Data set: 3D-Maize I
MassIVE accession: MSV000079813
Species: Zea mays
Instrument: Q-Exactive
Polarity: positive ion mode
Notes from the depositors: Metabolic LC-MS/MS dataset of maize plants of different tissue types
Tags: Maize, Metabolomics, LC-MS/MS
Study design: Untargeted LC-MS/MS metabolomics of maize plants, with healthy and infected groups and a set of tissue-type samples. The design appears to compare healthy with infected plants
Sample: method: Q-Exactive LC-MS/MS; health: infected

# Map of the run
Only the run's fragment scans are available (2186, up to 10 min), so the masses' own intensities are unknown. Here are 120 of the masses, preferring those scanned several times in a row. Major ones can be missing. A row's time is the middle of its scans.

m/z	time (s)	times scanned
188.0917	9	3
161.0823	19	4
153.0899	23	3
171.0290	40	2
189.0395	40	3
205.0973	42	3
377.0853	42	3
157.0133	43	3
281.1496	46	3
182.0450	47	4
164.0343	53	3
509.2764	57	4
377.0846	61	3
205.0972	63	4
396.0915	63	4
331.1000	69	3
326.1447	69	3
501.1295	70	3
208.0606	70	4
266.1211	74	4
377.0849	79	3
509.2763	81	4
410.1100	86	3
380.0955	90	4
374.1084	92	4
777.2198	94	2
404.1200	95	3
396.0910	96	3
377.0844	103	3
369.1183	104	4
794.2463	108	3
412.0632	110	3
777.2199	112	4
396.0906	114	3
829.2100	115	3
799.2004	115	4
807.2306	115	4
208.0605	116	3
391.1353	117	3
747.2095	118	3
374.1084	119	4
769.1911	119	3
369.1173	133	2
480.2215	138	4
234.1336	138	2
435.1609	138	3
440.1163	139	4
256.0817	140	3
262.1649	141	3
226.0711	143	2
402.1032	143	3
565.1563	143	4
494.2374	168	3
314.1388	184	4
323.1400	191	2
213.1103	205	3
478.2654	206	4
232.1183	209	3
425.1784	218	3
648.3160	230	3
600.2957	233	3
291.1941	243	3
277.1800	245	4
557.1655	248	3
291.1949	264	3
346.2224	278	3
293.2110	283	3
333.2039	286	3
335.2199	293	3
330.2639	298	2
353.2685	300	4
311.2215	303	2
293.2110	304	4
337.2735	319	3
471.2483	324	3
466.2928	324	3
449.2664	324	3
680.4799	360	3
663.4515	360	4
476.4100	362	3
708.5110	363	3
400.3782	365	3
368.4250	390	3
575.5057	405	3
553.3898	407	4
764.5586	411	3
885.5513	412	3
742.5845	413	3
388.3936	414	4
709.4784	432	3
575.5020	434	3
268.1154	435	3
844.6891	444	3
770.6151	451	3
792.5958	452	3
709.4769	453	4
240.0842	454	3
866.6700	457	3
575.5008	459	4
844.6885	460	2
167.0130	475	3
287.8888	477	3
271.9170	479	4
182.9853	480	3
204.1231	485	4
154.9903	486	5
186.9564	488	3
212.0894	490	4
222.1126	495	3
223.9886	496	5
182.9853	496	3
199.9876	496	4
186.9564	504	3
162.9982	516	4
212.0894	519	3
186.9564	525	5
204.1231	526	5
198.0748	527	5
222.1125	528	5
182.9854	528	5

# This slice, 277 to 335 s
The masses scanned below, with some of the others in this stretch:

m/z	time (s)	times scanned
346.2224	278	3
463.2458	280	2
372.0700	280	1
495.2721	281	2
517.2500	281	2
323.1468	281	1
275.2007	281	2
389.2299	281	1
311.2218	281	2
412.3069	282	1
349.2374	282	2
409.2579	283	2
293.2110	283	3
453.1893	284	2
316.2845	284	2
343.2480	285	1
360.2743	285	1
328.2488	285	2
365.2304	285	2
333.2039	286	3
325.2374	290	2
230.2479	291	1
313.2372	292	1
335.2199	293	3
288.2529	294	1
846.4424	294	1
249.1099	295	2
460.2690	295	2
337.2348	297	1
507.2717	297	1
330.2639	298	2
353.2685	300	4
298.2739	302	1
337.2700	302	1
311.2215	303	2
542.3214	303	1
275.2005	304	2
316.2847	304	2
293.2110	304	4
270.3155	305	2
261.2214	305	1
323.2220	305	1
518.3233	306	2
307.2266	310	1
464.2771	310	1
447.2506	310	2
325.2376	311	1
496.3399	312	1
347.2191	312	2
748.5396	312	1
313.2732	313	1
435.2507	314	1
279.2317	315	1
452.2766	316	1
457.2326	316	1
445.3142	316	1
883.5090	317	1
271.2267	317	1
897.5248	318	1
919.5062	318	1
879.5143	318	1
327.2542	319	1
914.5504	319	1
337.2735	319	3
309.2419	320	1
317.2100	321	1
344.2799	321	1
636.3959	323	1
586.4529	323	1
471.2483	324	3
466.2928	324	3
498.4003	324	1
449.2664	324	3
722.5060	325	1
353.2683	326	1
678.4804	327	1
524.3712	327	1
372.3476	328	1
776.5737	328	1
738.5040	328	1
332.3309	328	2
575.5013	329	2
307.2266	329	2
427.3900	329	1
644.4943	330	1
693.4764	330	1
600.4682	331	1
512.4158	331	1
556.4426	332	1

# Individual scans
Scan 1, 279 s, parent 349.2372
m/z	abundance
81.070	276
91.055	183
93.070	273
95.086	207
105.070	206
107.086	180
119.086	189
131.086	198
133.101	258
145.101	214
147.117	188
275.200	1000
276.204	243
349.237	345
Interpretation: Fragment formulas: 275.200 C18H27O2+, 145.101 C11H13+, 133.101 C10H13+, 95.086 C7H11+, 93.070 C7H9+, 81.070 C6H9+. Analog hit: FA 18:2;O3 | [M+H-2H2O]+ | delta +56.0262 | +C3H4O. That gives C21H33O4+. The link is tentative.

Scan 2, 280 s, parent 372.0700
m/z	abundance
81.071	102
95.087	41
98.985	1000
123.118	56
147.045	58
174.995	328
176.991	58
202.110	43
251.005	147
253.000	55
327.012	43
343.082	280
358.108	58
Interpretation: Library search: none. Formula: undetermined.

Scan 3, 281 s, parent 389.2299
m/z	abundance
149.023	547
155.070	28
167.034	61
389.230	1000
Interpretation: Best ion formula, uncertain: C21H34NaO5+. Another ion of the same compound would help confirm this.

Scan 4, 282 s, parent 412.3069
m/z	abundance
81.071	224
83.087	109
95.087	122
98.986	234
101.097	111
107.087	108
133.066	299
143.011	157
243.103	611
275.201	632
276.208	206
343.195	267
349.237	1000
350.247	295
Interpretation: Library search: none. Formula: undetermined.

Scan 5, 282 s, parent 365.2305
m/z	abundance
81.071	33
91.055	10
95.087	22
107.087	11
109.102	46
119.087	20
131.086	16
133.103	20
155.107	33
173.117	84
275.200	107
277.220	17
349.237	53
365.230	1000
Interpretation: C19H34NaO5+; most likely C19H34O5 as [M+Na]+. No structure assigned. Another ion of the same compound would help confirm this.

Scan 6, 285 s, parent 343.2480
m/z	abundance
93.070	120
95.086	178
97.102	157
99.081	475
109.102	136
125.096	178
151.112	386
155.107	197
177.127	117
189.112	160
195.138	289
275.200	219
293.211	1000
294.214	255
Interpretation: Appears at about the same time as scan 5, and together they fit one molecule, C19H34O5, as [M+Na]+ there and [M+H]+ here. Tentatively the lipid FA 18:2;O3 methyl ester (C19H34O5, [M+H]+).

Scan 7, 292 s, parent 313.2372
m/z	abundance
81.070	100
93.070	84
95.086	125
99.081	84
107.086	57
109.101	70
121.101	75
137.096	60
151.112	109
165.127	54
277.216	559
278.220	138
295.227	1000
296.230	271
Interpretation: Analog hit: FA 18:2;O | [M+H]+ | delta +15.9949 | +O. That gives C18H32O4 ([M+H]+). The formula is firmer than the structure.

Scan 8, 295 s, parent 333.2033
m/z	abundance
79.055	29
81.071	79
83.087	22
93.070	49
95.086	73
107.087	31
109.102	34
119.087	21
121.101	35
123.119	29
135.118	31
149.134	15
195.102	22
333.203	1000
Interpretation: C18H30NaO4+; most likely C18H30O4 as [M+Na]+. No structure assigned. Another ion of the same compound would help confirm this.

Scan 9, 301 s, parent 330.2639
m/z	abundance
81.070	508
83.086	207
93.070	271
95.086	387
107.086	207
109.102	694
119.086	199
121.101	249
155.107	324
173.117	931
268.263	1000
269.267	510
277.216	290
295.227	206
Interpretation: Peaks explained: 268.263 C17H34NO+, 173.117 C9H17O3+, 109.102 C8H13+, 81.070 C6H9+. Ion formula C18H36NO4+; adduct and structure open.

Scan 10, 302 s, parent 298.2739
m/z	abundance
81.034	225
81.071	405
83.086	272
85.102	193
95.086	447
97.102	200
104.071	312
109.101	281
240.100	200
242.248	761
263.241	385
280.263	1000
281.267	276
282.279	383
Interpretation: Assigned ions: 280.263 C18H34NO+, 242.248 C15H32NO+, 95.086 C7H11+. Ion formula C18H36NO2+; adduct and structure open.

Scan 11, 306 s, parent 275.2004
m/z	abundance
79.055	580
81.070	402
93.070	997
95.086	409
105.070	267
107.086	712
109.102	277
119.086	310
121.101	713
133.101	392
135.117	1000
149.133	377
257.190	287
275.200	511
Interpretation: Ion formula C18H27O2+; adduct and structure open.

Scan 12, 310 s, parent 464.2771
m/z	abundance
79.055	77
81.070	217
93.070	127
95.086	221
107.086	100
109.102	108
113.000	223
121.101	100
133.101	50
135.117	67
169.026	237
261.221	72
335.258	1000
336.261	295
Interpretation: Assigned product ions: 335.258 C21H35O3+, 169.026 C4H10O5P+, 113.000 CH6O4P+. C22H43NO7P+; most likely C22H39O7P as [M+NH4]+. No structure assigned.
Structure candidates for C22H39O7P [M+NH4]+, most likely first: CCC=CCC=CCC=CCCCCCCCC(=O)OCC(O)COP(=O)(O)OC (in silico) 0.16; CCC=CCC=CCC=CCCCCCCCC(=O)OC(CO)COP(=O)(O)OC (in silico) 0.03; none of these 0.81

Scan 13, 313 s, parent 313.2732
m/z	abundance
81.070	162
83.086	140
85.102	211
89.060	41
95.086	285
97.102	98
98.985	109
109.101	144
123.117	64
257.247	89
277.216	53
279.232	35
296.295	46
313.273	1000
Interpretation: Assigned product ions: 95.086 C7H11+, 85.102 C6H13+. Ion formula C19H37O3+; adduct and structure open. Possibly formed in the source.

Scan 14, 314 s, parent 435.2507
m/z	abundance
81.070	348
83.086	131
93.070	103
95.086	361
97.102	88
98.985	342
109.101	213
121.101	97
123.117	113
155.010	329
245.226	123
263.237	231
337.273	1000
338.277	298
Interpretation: Tentatively the lipid LPA 18:2 (C21H39O7P, [M+H]+).

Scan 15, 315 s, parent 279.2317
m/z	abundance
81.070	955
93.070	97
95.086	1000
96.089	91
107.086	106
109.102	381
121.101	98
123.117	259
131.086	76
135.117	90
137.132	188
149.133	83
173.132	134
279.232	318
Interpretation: FA 18:3, C18H30O2, [M+H]+ (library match).

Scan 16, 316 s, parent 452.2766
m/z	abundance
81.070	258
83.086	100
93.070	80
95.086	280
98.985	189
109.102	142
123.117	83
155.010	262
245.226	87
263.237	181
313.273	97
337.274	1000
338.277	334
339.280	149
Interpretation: Comes out with scan 14, and the two masses fit one molecule, C21H39O7P, as [M+H]+ there and [M+NH4]+ here. So this ion is probably C21H43NO7P+.

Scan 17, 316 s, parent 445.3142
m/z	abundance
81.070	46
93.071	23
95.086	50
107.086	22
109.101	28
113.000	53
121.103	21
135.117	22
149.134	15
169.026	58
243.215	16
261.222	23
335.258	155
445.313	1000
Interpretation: C22H46NaO7+; most likely C22H46O7 as [M+Na]+. No structure assigned. Class: Organooxygen compounds. Another ion of the same compound would help confirm this.

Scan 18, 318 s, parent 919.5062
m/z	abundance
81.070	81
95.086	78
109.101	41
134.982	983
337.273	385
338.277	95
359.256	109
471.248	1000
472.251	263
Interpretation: Ion formula C44H82NaO14P2+; adduct and structure open.

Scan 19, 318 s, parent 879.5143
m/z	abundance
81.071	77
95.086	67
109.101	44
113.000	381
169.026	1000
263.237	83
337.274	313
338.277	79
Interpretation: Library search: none. Formula: undetermined. Fragments with one fitting formula: 95.086 C7H11+, 81.071 C6H9+.

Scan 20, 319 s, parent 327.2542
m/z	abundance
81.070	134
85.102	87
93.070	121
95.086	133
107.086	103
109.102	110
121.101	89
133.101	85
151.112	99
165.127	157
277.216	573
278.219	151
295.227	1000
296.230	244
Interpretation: Fragment formulas: 295.227 C18H31O3+, 277.216 C18H29O2+. C19H35O4+; most likely C19H34O4 as [M+H]+. No structure assigned.
Structure candidates for C19H34O4 [M+H]+, most likely first: methyl 9,12-dioxooctadecanoate, CCCCCCC(=O)CCC(=O)CCCCCCCC(=O)OC 0.22; methyl 8,11-dioxooctadecanoate, CCCCCCCC(=O)CCC(=O)CCCCCCC(=O)OC 0.03; none of these 0.75

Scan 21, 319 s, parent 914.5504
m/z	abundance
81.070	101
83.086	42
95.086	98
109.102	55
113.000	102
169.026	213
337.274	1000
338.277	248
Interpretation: C44H86NO14P2+; most likely C22H41O7P as [2M+NH4]+. No structure assigned. Another ion of the same compound would help confirm this.

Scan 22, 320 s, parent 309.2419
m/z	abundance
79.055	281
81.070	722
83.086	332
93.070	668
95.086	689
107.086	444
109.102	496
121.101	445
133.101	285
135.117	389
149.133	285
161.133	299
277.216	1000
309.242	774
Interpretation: Fragments: 277.216 C18H29O2+, 95.086 C7H11+, 81.070 C6H9+. Ion formula C19H33O3+; adduct and structure open.

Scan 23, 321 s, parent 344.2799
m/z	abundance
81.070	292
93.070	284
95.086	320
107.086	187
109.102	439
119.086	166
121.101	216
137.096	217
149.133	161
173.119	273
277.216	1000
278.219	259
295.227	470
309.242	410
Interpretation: Comes out with scan 20, and together they fit one molecule, C19H34O4, as [M+H]+ there and [M+NH4]+ here. The ion is then C19H38NO4+.

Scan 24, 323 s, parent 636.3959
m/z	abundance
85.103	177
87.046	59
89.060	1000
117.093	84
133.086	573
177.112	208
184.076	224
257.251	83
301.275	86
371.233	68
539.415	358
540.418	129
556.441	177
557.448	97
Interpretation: Ion formula C28H62NO12S+; adduct and structure open.

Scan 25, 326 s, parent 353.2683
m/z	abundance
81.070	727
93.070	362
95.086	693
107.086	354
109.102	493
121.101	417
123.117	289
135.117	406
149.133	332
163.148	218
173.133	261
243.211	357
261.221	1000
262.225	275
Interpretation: Assigned ions: 261.221 C18H29O+, 135.117 C10H15+, 121.101 C9H13+, 109.102 C8H13+, 95.086 C7H11+, 81.070 C6H9+. Tentatively the lipid MG 18:3 (C21H36O4, [M+H]+).

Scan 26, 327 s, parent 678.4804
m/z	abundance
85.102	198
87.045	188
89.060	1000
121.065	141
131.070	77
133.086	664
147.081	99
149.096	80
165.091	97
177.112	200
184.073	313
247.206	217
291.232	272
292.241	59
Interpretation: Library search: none. Formula: undetermined. Fragments with one fitting formula: 133.086 C6H13O3+, 121.065 C8H9O+, 89.060 C4H9O2+, 87.045 C4H7O2+, 85.102 C6H13+. Often a marker: 133.086 (polyethylene glycol unit), 89.060 (polyethylene glycol unit); isomers are possible.

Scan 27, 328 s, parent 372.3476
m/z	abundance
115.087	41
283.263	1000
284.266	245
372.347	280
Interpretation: Likely 2-hexadecanoyloxyethyl-(2-hydroxyethyl)-dimethylazanium, CCCCCCCCCCCCCCCC(=O)OCC[N+](C)(C)CCO or a close isomer (C22H46NO3, [M]+).

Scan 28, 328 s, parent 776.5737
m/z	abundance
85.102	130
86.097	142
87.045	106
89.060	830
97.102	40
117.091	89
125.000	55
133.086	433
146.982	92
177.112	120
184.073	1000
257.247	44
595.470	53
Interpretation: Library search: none. Formula: undetermined. Fragments with one fitting formula: 133.086 C6H13O3+, 89.060 C4H9O2+, 87.045 C4H7O2+, 86.097 C5H12N+, 85.102 C6H13+. Often a marker: 133.086 (polyethylene glycol unit), 89.060 (polyethylene glycol unit); isomers are possible.

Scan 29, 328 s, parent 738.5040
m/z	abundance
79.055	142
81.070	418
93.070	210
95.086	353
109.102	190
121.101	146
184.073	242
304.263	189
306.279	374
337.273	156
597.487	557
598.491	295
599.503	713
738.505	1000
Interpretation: Ion formula C41H73NO8P+; adduct and structure open. Class: Glycerophospholipids.

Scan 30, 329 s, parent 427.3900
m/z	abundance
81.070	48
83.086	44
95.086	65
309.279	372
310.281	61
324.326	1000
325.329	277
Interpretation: [M+H]+ of C25H50N2O3; a weak lead is carboxymethyl-dimethyl-[3-(octadecanoylamino)propyl]azanium, CCCCCCCCCCCCCCCCCC(=O)NCCC[N+](C)(C)CC(=O)[O-] or something close to it.

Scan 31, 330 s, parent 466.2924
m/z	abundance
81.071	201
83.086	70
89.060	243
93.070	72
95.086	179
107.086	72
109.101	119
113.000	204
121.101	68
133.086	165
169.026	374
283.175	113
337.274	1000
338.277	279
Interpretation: Elutes with scan 21, and the two masses fit one molecule, C22H41O7P, as [2M+NH4]+ there and [M+NH4]+ here. Fragments: 337.274 C21H37O3+, 169.026 C4H10O5P+, 89.060 C4H9O2+. [M+NH4]+ of C22H41O7P; a weak lead is CCCCCC=CCC=CCCCCCCCC(=O)OCC(O)COP(=O)(O)OC or something close to it.

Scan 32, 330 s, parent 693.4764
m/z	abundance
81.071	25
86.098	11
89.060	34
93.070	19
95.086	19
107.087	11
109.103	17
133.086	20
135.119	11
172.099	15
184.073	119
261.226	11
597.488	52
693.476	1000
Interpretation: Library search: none. Formula: undetermined. Fragments with one fitting formula: 95.086 C7H11+, 93.070 C7H9+, 89.060 C4H9O2+, 81.071 C6H9+. Often a marker: 89.060 (polyethylene glycol unit); isomers are possible.

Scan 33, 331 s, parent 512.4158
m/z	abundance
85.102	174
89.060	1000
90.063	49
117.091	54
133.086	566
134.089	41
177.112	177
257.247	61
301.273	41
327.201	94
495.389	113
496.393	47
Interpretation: Fragment formulas: 495.389 C26H55O8+, 327.201 C14H31O8+, 177.112 C8H17O4+, 133.086 C6H13O3+, 89.060 C4H9O2+, 85.102 C6H13+. Likely Dodecylheptaglycol, CCCCCCCCCCCCOCCOCCOCCOCCOCCOCCOCCO or a close isomer (C26H54O8, [M+NH4]+).

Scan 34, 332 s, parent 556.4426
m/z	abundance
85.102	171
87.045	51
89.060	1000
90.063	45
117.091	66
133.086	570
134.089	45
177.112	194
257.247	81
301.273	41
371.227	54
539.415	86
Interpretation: Fragment formulas: 133.086 C6H13O3+, 89.060 C4H9O2+. [M+NH4]+ of C28H58O9; a weak lead is Octaethylene glycol monododecyl ether, CCCCCCCCCCCCOCCOCCOCCOCCOCCOCCOCCOCCO or something close to it. Class: Organooxygen compounds.

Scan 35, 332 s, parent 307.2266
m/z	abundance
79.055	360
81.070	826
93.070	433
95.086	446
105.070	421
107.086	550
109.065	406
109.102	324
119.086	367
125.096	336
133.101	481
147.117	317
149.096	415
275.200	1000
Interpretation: Ion formula C19H31O3+; adduct and structure open.

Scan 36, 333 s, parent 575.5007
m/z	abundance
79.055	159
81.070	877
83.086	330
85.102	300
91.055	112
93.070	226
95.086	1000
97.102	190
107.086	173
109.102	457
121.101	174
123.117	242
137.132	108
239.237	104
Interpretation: Best ion formula, uncertain: C37H67O4+. The call may need more than this one scan.

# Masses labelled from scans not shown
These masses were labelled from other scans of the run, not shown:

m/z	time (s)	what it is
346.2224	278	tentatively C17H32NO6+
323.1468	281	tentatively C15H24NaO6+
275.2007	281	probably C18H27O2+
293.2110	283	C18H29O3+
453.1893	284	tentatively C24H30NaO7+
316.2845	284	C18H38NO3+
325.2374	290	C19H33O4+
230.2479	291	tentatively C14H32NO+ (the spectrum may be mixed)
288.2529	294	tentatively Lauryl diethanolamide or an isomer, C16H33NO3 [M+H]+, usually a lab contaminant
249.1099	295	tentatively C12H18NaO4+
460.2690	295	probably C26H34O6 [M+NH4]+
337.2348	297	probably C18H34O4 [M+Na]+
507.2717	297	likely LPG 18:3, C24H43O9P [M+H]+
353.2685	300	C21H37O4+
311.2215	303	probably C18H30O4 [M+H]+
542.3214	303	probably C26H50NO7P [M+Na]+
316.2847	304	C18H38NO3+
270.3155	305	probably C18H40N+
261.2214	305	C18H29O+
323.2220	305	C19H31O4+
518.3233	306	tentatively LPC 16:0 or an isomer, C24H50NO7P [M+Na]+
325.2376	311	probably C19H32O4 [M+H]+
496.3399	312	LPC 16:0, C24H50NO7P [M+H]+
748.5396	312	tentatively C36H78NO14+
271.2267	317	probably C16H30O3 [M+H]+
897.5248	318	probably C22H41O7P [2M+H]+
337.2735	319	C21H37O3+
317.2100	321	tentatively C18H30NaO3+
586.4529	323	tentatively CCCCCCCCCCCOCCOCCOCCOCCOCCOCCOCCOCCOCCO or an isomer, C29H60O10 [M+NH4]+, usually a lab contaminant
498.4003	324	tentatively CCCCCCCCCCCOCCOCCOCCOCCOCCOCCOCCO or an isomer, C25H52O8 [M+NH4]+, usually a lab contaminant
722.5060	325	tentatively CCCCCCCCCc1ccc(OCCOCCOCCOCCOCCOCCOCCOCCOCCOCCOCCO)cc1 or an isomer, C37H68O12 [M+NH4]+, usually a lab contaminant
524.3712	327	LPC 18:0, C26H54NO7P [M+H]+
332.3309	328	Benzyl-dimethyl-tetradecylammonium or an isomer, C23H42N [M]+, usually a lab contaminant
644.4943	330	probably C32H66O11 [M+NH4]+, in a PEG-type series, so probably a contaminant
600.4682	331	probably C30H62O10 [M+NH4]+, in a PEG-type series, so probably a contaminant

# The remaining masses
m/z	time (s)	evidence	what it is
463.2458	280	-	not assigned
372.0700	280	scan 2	not assigned
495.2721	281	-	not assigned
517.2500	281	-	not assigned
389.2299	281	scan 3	tentatively C21H34NaO5+
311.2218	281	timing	probably [M+H]+ of the molecule that gives 333.2039 (C18H30O4)
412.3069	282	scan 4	not assigned
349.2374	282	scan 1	C21H33O4+
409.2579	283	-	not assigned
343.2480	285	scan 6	tentatively FA 18:2;O3 methyl ester, C19H34O5 [M+H]+
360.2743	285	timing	probably [M+NH4]+ of the molecule that gives 343.2480 (tentatively FA 18:2;O3 methyl ester)
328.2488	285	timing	probably [M+NH4]+ of the molecule that gives 333.2039 (C18H30O4)
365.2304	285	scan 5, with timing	probably [M+Na]+ of the molecule that gives 343.2480 (tentatively FA 18:2;O3 methyl ester)
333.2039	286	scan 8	probably C18H30O4 [M+Na]+
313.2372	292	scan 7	probably C18H32O4 [M+H]+
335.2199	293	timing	probably [M+Na]+ of the molecule that gives 313.2372 (C18H32O4)
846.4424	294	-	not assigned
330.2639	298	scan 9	C18H36NO4+
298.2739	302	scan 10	C18H36NO2+
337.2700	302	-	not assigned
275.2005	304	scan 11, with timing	probably [M+H-2H2O]+ of the molecule that gives 311.2215 (C18H30O4)
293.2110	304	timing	probably [M+H-H2O]+ of the molecule that gives 311.2215 (C18H30O4)
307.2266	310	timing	probably [M+H-H2O]+ of the molecule that gives 325.2376 (C19H32O4)
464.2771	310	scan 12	probably C22H39O7P [M+NH4]+
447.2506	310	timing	probably [M+H]+ of the molecule that gives 464.2771 (C22H39O7P)
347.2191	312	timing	probably [M+Na]+ of the molecule that gives 325.2376 (C19H32O4)
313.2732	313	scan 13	C19H37O3+
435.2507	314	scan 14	tentatively LPA 18:2, C21H39O7P [M+H]+
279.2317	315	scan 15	putatively FA 18:3, C18H30O2 [M+H]+
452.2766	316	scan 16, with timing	probably [M+NH4]+ of the molecule that gives 435.2507 (tentatively LPA 18:2)
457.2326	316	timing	probably [M+Na]+ of the molecule that gives 435.2507 (tentatively LPA 18:2)
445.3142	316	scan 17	probably C22H46O7 [M+Na]+
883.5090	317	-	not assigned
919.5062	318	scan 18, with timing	probably [2M+Na]+ of the molecule that gives 897.5248 (C22H41O7P)
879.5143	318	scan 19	not assigned
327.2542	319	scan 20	probably C19H34O4 [M+H]+
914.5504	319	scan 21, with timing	probably [2M+NH4]+ of the molecule that gives 466.2928 (tentatively CCCCCC=CCC=CCCCCCCCC(=O)OCC(O)COP(=O)(O)OC or an isomer)
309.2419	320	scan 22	C19H33O3+
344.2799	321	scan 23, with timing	probably [M+NH4]+ of the molecule that gives 327.2542 (C19H34O4)
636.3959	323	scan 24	C28H62NO12S+
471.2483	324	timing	probably [M+Na]+ of the molecule that gives 466.2928 (tentatively CCCCCC=CCC=CCCCCCCCC(=O)OCC(O)COP(=O)(O)OC or an isomer)
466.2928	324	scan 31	tentatively CCCCCC=CCC=CCCCCCCCC(=O)OCC(O)COP(=O)(O)OC or an isomer, C22H41O7P [M+NH4]+
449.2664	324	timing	probably [M+H]+ of the molecule that gives 466.2928 (tentatively CCCCCC=CCC=CCCCCCCCC(=O)OCC(O)COP(=O)(O)OC or an isomer)
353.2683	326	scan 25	tentatively MG 18:3, C21H36O4 [M+H]+
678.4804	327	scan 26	not assigned
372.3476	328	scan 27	likely 2-hexadecanoyloxyethyl-(2-hydroxyethyl)-dimethylazanium or an isomer, C22H46NO3 [M]+
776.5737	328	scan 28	not assigned
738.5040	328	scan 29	C41H73NO8P+
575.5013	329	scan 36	tentatively C37H67O4+
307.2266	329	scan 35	C19H31O3+
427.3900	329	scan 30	tentatively carboxymethyl-dimethyl-[3-(octadecanoylamino)propyl]azanium or an isomer, C25H50N2O3 [M+H]+, usually a lab contaminant
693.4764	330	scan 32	not assigned
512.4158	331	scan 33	likely Dodecylheptaglycol or an isomer, C26H54O8 [M+NH4]+, usually a lab contaminant
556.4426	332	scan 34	tentatively Octaethylene glycol monododecyl ether or an isomer, C28H58O9 [M+NH4]+, usually a lab contaminant

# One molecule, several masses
- At 285 s, 3 masses probably come from one molecule, tentatively FA 18:2;O3 methyl ester (C19H34O5): 343.2480 [M+H]+, 365.2304 [M+Na]+ and 360.2743 [M+NH4]+.
- At 286 s, 3 masses probably come from one molecule, C18H30O4: 333.2039 [M+Na]+, 311.2218 [M+H]+ and 328.2488 [M+NH4]+.
- At 292 s, 2 masses probably come from one molecule, C18H32O4: 313.2372 [M+H]+ and 335.2199 [M+Na]+.
- At 303 s, 3 masses probably come from one molecule, C18H30O4: 311.2215 [M+H]+, 293.2110 [M+H-H2O]+ and 275.2005 [M+H-2H2O]+.
- At 310 s, 2 masses probably come from one molecule, C22H39O7P: 464.2771 [M+NH4]+ and 447.2506 [M+H]+.
- At 311 s, 3 masses probably come from one molecule, C19H32O4: 325.2376 [M+H]+, 347.2191 [M+Na]+ and 307.2266 [M+H-H2O]+.
- At 314 s, 3 masses probably come from one molecule, tentatively LPA 18:2 (C21H39O7P): 435.2507 [M+H]+, 457.2326 [M+Na]+ and 452.2766 [M+NH4]+.
- At 318 s, 2 masses probably come from one molecule, C22H41O7P: 897.5248 [2M+H]+ and 919.5062 [2M+Na]+.
- At 319 s, 2 masses probably come from one molecule, C19H34O4: 327.2542 [M+H]+ and 344.2799 [M+NH4]+.
- At 324 s, 4 masses probably come from one molecule, tentatively CCCCCC=CCC=CCCCCCCCC(=O)OCC(O)COP(=O)(O)OC or an isomer (C22H41O7P): 466.2928 [M+NH4]+, 449.2664 [M+H]+, 471.2483 [M+Na]+ and 914.5504 [2M+NH4]+.